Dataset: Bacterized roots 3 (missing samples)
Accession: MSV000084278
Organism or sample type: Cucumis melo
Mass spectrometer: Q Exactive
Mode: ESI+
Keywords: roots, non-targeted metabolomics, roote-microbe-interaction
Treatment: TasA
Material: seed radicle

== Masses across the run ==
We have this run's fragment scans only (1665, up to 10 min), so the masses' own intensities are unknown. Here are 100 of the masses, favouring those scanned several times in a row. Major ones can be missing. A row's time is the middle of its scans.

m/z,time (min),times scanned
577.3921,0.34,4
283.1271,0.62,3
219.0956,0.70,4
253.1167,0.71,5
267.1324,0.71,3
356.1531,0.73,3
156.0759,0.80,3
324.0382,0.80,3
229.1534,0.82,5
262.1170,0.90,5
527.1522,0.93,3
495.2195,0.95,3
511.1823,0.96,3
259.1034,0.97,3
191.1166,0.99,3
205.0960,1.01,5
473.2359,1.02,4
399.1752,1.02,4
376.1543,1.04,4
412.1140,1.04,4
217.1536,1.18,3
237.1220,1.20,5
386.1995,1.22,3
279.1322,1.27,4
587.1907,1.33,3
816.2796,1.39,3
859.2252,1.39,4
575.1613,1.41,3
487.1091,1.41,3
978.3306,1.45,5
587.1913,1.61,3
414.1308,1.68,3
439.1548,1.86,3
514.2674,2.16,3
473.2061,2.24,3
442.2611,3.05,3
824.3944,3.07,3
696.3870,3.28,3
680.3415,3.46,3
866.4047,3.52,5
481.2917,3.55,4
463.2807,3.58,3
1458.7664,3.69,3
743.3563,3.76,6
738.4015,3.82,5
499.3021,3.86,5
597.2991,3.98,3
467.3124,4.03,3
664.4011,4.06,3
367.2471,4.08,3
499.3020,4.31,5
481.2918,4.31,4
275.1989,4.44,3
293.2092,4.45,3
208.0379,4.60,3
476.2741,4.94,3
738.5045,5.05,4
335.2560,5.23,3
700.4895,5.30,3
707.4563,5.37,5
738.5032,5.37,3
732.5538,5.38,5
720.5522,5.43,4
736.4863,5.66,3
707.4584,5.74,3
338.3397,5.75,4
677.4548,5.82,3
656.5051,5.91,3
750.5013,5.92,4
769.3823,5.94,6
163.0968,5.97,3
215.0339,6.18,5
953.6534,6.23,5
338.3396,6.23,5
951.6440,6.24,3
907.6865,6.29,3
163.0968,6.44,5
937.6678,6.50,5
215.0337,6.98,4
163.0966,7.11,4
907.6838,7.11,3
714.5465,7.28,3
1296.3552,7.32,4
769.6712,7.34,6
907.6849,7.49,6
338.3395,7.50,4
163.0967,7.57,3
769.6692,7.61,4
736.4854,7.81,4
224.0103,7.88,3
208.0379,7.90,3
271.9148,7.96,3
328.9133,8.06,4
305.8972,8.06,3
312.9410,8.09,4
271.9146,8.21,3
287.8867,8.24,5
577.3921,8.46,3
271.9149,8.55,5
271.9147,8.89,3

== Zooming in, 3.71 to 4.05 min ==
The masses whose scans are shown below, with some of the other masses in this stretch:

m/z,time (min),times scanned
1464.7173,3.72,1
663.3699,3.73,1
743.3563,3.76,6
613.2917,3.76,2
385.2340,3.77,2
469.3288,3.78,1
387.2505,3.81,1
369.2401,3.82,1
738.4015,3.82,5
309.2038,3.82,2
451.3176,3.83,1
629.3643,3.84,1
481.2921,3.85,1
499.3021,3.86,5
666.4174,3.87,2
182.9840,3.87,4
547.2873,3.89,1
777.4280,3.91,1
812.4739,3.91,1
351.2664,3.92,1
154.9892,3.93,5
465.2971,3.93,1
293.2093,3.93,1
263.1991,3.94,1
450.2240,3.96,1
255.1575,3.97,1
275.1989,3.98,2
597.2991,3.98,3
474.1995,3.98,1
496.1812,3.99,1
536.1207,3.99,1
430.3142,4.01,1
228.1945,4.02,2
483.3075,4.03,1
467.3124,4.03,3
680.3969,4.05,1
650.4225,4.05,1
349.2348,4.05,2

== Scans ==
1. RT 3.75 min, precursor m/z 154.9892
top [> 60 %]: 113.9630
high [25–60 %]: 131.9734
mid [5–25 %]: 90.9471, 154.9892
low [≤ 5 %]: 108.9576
Reads as inorganic or metal-containing ion. Estimated probability 0.80.

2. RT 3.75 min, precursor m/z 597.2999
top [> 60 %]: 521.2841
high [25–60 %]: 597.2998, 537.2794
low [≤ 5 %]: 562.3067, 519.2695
[M+Na]+ of C32H46O9; best candidate, uncertain: Cucurbitacin A, CC(=O)OC(C)(C)C=CC(=O)C(C)(O)C1C(O)CC2(C)C3CC=C4C(CC(O)C(=O)C4(C)C)C3(CO)C(=O)CC12C. Estimated probability 0.51.
Possible structures for C32H46O9 [M+Na]+ (probability): Cucurbitacin A, CC(=O)OC(C)(C)C=CC(=O)C(C)(O)C1C(O)CC2(C)C3CC=C4C(CC(O)C(=O)C4(C)C)C3(CO)C(=O)CC12C, p=51% | none of these, p=49%
Assigned peaks: 597.2998 C32H46NaO9+ (precursor) | 537.2794 C30H42NaO7+

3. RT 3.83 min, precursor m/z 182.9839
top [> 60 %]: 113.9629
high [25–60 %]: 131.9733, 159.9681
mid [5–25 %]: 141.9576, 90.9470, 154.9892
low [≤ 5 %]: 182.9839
Reads as inorganic or metal-containing ion. Estimated probability 0.80.

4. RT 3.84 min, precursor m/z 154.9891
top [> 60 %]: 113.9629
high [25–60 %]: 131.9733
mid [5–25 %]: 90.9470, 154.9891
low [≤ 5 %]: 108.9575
Reads as inorganic or metal-containing ion. Estimated probability 0.80.

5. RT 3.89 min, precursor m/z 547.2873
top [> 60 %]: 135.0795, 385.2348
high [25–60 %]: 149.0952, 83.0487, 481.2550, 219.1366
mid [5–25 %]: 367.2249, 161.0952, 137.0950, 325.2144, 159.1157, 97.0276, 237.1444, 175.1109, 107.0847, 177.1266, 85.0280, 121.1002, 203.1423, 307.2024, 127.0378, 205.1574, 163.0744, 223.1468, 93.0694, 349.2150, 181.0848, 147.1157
Composition C30H43O9+; not identified further. Estimated probability 0.97. Class: Steroids and steroid derivatives.
Assigned peaks: 481.2550 C29H37O6+ | 385.2348 C24H33O4+ | 367.2249 C24H31O3+ | 349.2150 C24H29O2+ | 325.2144 C22H29O2+ | 307.2024 C22H27O+ | 223.1468 C17H19+ | 219.1366 C14H19O2+ | 205.1574 C14H21O+ | 203.1423 C14H19O+ | 181.0848 C10H13O3+ | 177.1266 C12H17O+ | 175.1109 C12H15O+ | 163.0744 C10H11O2+ | 161.0952 C11H13O+ | 159.1157 C12H15+ | 149.0952 C10H13O+ | 147.1157 C11H15+ | 137.0950 C9H13O+ | 135.0795 C9H11O+ | 127.0378 C6H7O3+ | 121.1002 C9H13+ | 107.0847 C8H11+ | 97.0276 C5H5O2+ | 93.0694 C7H9+ | 85.0280 C4H5O2+ | 83.0487 C5H7O+

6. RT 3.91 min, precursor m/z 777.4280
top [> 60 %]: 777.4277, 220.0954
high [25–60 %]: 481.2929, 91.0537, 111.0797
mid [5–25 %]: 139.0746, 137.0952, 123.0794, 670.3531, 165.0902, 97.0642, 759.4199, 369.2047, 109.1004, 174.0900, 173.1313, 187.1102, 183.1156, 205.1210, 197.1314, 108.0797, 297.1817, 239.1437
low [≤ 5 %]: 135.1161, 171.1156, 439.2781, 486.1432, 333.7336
Low-mass fragments fit 173.1313 C13H17+, 171.1156 C13H15+, 137.0952 C9H13O+, 135.1161 C10H15+, 123.0794 C8H11O+, 111.0797 C7H11O+, 109.1004 C8H13+, 108.0797 C7H10N+, 97.0642 C6H9O+, 91.0537 C7H7+. No confident formula. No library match.

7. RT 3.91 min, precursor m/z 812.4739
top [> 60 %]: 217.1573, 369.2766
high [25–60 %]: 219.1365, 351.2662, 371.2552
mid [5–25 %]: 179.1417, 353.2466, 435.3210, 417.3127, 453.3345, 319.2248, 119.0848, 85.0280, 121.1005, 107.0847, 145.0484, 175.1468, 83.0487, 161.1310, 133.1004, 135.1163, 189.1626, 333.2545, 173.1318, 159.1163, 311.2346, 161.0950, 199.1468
C42H70NO14+; most likely C42H66O14 as [M+NH4]+. No structure assigned. Estimated probability 0.77.
Assigned peaks: 453.3345 C30H45O3+ | 435.3210 C30H43O2+ | 417.3127 C30H41O+ | 371.2552 C24H35O3+ | 369.2766 C25H37O2+ | 353.2466 C24H33O2+ | 351.2662 C25H35O+ | 333.2545 C25H33+ | 319.2248 C20H31O3+ | 311.2346 C22H31O+ | 219.1365 C14H19O2+ | 217.1573 C15H21O+ | 199.1468 C15H19+ | 189.1626 C14H21+ | 179.1417 C12H19O+ | 175.1468 C13H19+ | 173.1318 C13H17+ | 161.1310 C12H17+ | 161.0950 C11H13O+ | 159.1163 C12H15+ | 145.0484 C6H9O4+ | 135.1163 C10H15+ | 133.1004 C10H13+ | 121.1005 C9H13+ | 119.0848 C9H11+ | 107.0847 C8H11+ | 85.0280 C4H5O2+ | 83.0487 C5H7O+

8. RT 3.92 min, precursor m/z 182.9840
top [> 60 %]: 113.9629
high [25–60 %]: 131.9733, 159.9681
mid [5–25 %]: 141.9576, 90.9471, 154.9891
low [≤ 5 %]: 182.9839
Reads as inorganic or metal-containing ion. Estimated probability 0.80.

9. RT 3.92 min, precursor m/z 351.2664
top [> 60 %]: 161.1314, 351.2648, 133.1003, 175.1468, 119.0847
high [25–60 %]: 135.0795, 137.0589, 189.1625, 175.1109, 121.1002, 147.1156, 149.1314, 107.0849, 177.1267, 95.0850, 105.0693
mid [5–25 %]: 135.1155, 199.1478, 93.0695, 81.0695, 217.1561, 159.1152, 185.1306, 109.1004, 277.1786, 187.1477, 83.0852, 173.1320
Composition C25H35O+; not identified further. Estimated probability 0.93.
Assigned peaks: 351.2648 C25H35O+ (precursor) | 189.1625 C14H21+ | 187.1477 C14H19+ | 185.1306 C14H17+ | 177.1267 C12H17O+ | 175.1468 C13H19+ | 175.1109 C12H15O+ | 173.1320 C13H17+ | 161.1314 C12H17+ | 159.1152 C12H15+ | 149.1314 C11H17+ | 147.1156 C11H15+ | 135.1155 C10H15+ | 135.0795 C9H11O+ | 133.1003 C10H13+ | 121.1002 C9H13+ | 119.0847 C9H11+ | 109.1004 C8H13+ | 107.0849 C8H11+ | 105.0693 C8H9+ | 95.0850 C7H11+ | 93.0695 C7H9+ | 83.0852 C6H11+ | 81.0695 C6H9+

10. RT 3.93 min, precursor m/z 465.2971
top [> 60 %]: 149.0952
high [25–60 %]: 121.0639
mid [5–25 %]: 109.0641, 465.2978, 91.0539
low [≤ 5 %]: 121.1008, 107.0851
Best ion formula, uncertain: C30H41O4+. Estimated probability 0.66.
Assigned peaks: 465.2978 C30H41O4+ (precursor) | 149.0952 C10H13O+ | 121.0639 C8H9O+ | 109.0641 C7H9O+ | 91.0539 C7H7+

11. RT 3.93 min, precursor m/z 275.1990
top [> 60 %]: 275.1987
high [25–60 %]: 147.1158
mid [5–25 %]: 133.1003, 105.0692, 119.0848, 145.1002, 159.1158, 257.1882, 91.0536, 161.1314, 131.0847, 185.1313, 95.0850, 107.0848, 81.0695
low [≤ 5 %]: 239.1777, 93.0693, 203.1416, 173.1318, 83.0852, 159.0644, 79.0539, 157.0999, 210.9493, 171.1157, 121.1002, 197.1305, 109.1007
Composition C18H27O2+; not identified further. Estimated probability 1.00. Class: Fatty Acyls.
Assigned peaks: 275.1987 C18H27O2+ (precursor) | 257.1882 C18H25O+ | 239.1777 C18H23+ | 203.1416 C14H19O+ | 197.1305 C15H17+ | 185.1313 C14H17+ | 173.1318 C13H17+ | 171.1157 C13H15+ | 161.1314 C12H17+ | 159.1158 C12H15+ | 157.0999 C12H13+ | 147.1158 C11H15+ | 145.1002 C11H13+ | 133.1003 C10H13+ | 131.0847 C10H11+ | 121.1002 C9H13+ | 119.0848 C9H11+ | 109.1007 C8H13+ | 107.0848 C8H11+ | 105.0692 C8H9+ | 95.0850 C7H11+ | 93.0693 C7H9+ | 91.0536 C7H7+ | 83.0852 C6H11+ | 81.0695 C6H9+ | 79.0539 C6H7+

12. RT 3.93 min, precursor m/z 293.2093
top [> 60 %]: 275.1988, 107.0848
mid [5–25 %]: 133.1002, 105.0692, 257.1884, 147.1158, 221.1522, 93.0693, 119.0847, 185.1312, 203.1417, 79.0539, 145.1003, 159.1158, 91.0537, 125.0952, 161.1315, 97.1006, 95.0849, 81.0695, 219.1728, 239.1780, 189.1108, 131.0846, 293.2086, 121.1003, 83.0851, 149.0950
Composition C18H29O3+; not identified further. Estimated probability 0.99.
Assigned peaks: 293.2086 C18H29O3+ (precursor) | 275.1988 C18H27O2+ | 257.1884 C18H25O+ | 239.1780 C18H23+ | 221.1522 C14H21O2+ | 219.1728 C15H23O+ | 203.1417 C14H19O+ | 161.1315 C12H17+ | 159.1158 C12H15+ | 149.0950 C10H13O+ | 147.1158 C11H15+ | 145.1003 C11H13+ | 133.1002 C10H13+ | 131.0846 C10H11+ | 125.0952 C8H13O+ | 121.1003 C9H13+ | 119.0847 C9H11+ | 107.0848 C8H11+ | 105.0692 C8H9+ | 97.1006 C7H13+ | 95.0849 C7H11+ | 93.0693 C7H9+ | 91.0537 C7H7+ | 83.0851 C6H11+ | 81.0695 C6H9+ | 79.0539 C6H7+

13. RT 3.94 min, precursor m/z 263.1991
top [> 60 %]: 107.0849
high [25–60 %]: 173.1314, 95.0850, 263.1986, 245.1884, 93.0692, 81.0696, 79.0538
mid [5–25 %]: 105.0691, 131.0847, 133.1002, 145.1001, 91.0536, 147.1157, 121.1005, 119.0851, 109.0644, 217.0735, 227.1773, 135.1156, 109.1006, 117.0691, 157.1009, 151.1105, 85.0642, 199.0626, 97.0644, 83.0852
Composition C17H27O2+; not identified further. Estimated probability 1.00.
Assigned peaks: 263.1986 C17H27O2+ (precursor) | 245.1884 C17H25O+ | 227.1773 C17H23+ | 173.1314 C13H17+ | 151.1105 C10H15O+ | 147.1157 C11H15+ | 145.1001 C11H13+ | 135.1156 C10H15+ | 133.1002 C10H13+ | 131.0847 C10H11+ | 121.1005 C9H13+ | 119.0851 C9H11+ | 117.0691 C9H9+ | 109.1006 C8H13+ | 109.0644 C7H9O+ | 107.0849 C8H11+ | 105.0691 C8H9+ | 97.0644 C6H9O+ | 95.0850 C7H11+ | 93.0692 C7H9+ | 91.0536 C7H7+ | 85.0642 C5H9O+ | 83.0852 C6H11+ | 81.0696 C6H9+ | 79.0538 C6H7+

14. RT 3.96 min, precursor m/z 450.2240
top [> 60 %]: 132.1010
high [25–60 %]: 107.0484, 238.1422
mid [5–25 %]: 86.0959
Formula candidates: C27H32NO5+ 0.62; C19H36N3O7S+ 0.09. If right, neutral C27H31NO5, [M+H]+. Assuming C27H32NO5+: assigned product ions: 238.1422 C13H20NO3+, 132.1010 C6H14NO2+, 107.0484 C7H7O+, 86.0959 C5H12N+. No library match.

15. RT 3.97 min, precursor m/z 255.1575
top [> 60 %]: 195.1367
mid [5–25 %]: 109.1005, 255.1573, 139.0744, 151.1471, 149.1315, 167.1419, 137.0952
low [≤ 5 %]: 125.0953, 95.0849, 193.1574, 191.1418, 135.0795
Composition C14H23O4+; not identified further. Estimated probability 0.99.
Assigned peaks: 255.1573 C14H23O4+ (precursor) | 195.1367 C12H19O2+ | 167.1419 C11H19O+ | 151.1471 C11H19+ | 149.1315 C11H17+ | 139.0744 C8H11O2+ | 137.0952 C9H13O+ | 125.0953 C8H13O+ | 109.1005 C8H13+ | 95.0849 C7H11+

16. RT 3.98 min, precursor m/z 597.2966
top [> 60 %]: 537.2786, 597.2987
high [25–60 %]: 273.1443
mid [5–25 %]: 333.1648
Composition C32H46NaO9+; not identified further. Estimated probability 0.99.
Possible structures for C32H46O9 [M+Na]+ (probability): Cucurbitacin A, CC(=O)OC(C)(C)C=CC(=O)C(C)(O)C1C(O)CC2(C)C3CC=C4C(CC(O)C(=O)C4(C)C)C3(CO)C(=O)CC12C, p=21% | 7beta-hydroxycucurbitacin B, CC(=O)OC(C)(C)C=CC(=O)C(C)(O)C1C(O)CC2(C)C3C(O)C=C4C(CC(O)C(=O)C4(C)C)C3(C)C(=O)CC12C, p=4% | none of these, p=75%
Assigned peaks: 597.2987 C32H46NaO9+ (precursor) | 537.2786 C30H42NaO7+ | 333.1648 C17H26NaO5+ | 273.1443 C15H22NaO3+

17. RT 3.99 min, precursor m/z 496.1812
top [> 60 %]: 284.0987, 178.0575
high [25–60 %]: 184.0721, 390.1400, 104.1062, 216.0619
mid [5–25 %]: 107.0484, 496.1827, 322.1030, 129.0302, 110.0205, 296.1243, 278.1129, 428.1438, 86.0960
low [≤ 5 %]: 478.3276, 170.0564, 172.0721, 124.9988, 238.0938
Low-mass fragments fit 107.0484 C7H7O+, 104.1062 C5H14NO+, 86.0960 C5H12N+. No confident formula. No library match.

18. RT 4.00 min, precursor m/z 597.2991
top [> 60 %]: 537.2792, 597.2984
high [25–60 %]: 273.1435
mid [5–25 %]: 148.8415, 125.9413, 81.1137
C32H46NaO9+; most likely C32H46O9 as [M+Na]+. No structure assigned. Estimated probability 0.77.
Possible structures for C32H46O9 [M+Na]+ (probability): Cucurbitacin A, CC(=O)OC(C)(C)C=CC(=O)C(C)(O)C1C(O)CC2(C)C3CC=C4C(CC(O)C(=O)C4(C)C)C3(CO)C(=O)CC12C, p=41% | 7beta-hydroxycucurbitacin B, CC(=O)OC(C)(C)C=CC(=O)C(C)(O)C1C(O)CC2(C)C3C(O)C=C4C(CC(O)C(=O)C4(C)C)C3(C)C(=O)CC12C, p=7% | CC(=O)OC(C)(C)C=CC(=O)C(C)(O)C1C(O)CC2(C)C3CC=C4C(CC(=O)C(O)C4(C)C)C3(CO)C(=O)CC12C, p=4% | none of these, p=48%
Assigned peaks: 597.2984 C32H46NaO9+ (precursor) | 537.2792 C30H42NaO7+ | 273.1435 C15H22NaO3+

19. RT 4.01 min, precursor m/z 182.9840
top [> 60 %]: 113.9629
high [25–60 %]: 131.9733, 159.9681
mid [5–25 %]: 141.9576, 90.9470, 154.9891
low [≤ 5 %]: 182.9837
Reads as inorganic or metal-containing ion. Estimated probability 0.80.

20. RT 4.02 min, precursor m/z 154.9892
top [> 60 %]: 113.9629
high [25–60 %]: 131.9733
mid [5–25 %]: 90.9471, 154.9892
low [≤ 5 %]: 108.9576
Reads as inorganic or metal-containing ion. Estimated probability 0.80.

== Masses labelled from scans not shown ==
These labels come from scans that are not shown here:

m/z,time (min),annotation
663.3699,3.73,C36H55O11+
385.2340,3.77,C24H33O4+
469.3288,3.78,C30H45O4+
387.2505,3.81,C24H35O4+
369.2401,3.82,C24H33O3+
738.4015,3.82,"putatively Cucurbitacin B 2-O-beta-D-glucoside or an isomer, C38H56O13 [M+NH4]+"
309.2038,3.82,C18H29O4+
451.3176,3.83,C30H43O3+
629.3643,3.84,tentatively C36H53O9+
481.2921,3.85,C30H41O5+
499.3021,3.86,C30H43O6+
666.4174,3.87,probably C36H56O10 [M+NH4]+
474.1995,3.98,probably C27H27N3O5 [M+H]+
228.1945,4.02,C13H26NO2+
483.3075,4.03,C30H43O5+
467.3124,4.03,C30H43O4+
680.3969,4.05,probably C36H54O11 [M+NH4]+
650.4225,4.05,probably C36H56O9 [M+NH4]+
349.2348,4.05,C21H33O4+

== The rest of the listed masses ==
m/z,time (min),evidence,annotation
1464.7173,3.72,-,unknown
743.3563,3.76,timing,probably [M+Na]+ of the molecule that gives 738.4015 (putatively Cucurbitacin B 2-O-beta-D-glucoside or an isomer)
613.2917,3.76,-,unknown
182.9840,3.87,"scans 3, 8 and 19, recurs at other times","probably an inorganic or metal-containing ion (perhaps background, or a peak's tail)"
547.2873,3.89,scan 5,C30H43O9+
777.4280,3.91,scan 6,unknown
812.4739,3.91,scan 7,probably C42H66O14 [M+NH4]+
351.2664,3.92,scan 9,C25H35O+
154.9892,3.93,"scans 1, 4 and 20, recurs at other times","probably an inorganic or metal-containing ion (perhaps background, or a peak's tail)"
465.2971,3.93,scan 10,tentatively C30H41O4+
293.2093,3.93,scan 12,C18H29O3+
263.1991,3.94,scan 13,C17H27O2+
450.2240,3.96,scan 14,unknown
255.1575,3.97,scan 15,C14H23O4+
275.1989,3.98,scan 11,C18H27O2+
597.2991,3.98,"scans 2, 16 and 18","tentatively Cucurbitacin A, C32H46O9 [M+Na]+"
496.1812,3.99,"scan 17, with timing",probably [M+Na]+ of the molecule that gives 474.1995 (C27H27N3O5)
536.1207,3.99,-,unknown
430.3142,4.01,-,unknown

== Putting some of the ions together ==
- At 3.82 min, 2 masses probably come from one molecule, putatively Cucurbitacin B 2-O-beta-D-glucoside or an isomer (C38H56O13): 738.4015 [M+NH4]+ and 743.3563 [M+Na]+.
- At 3.98 min, 2 masses probably come from one molecule, C27H27N3O5: 474.1995 [M+H]+ and 496.1812 [M+Na]+.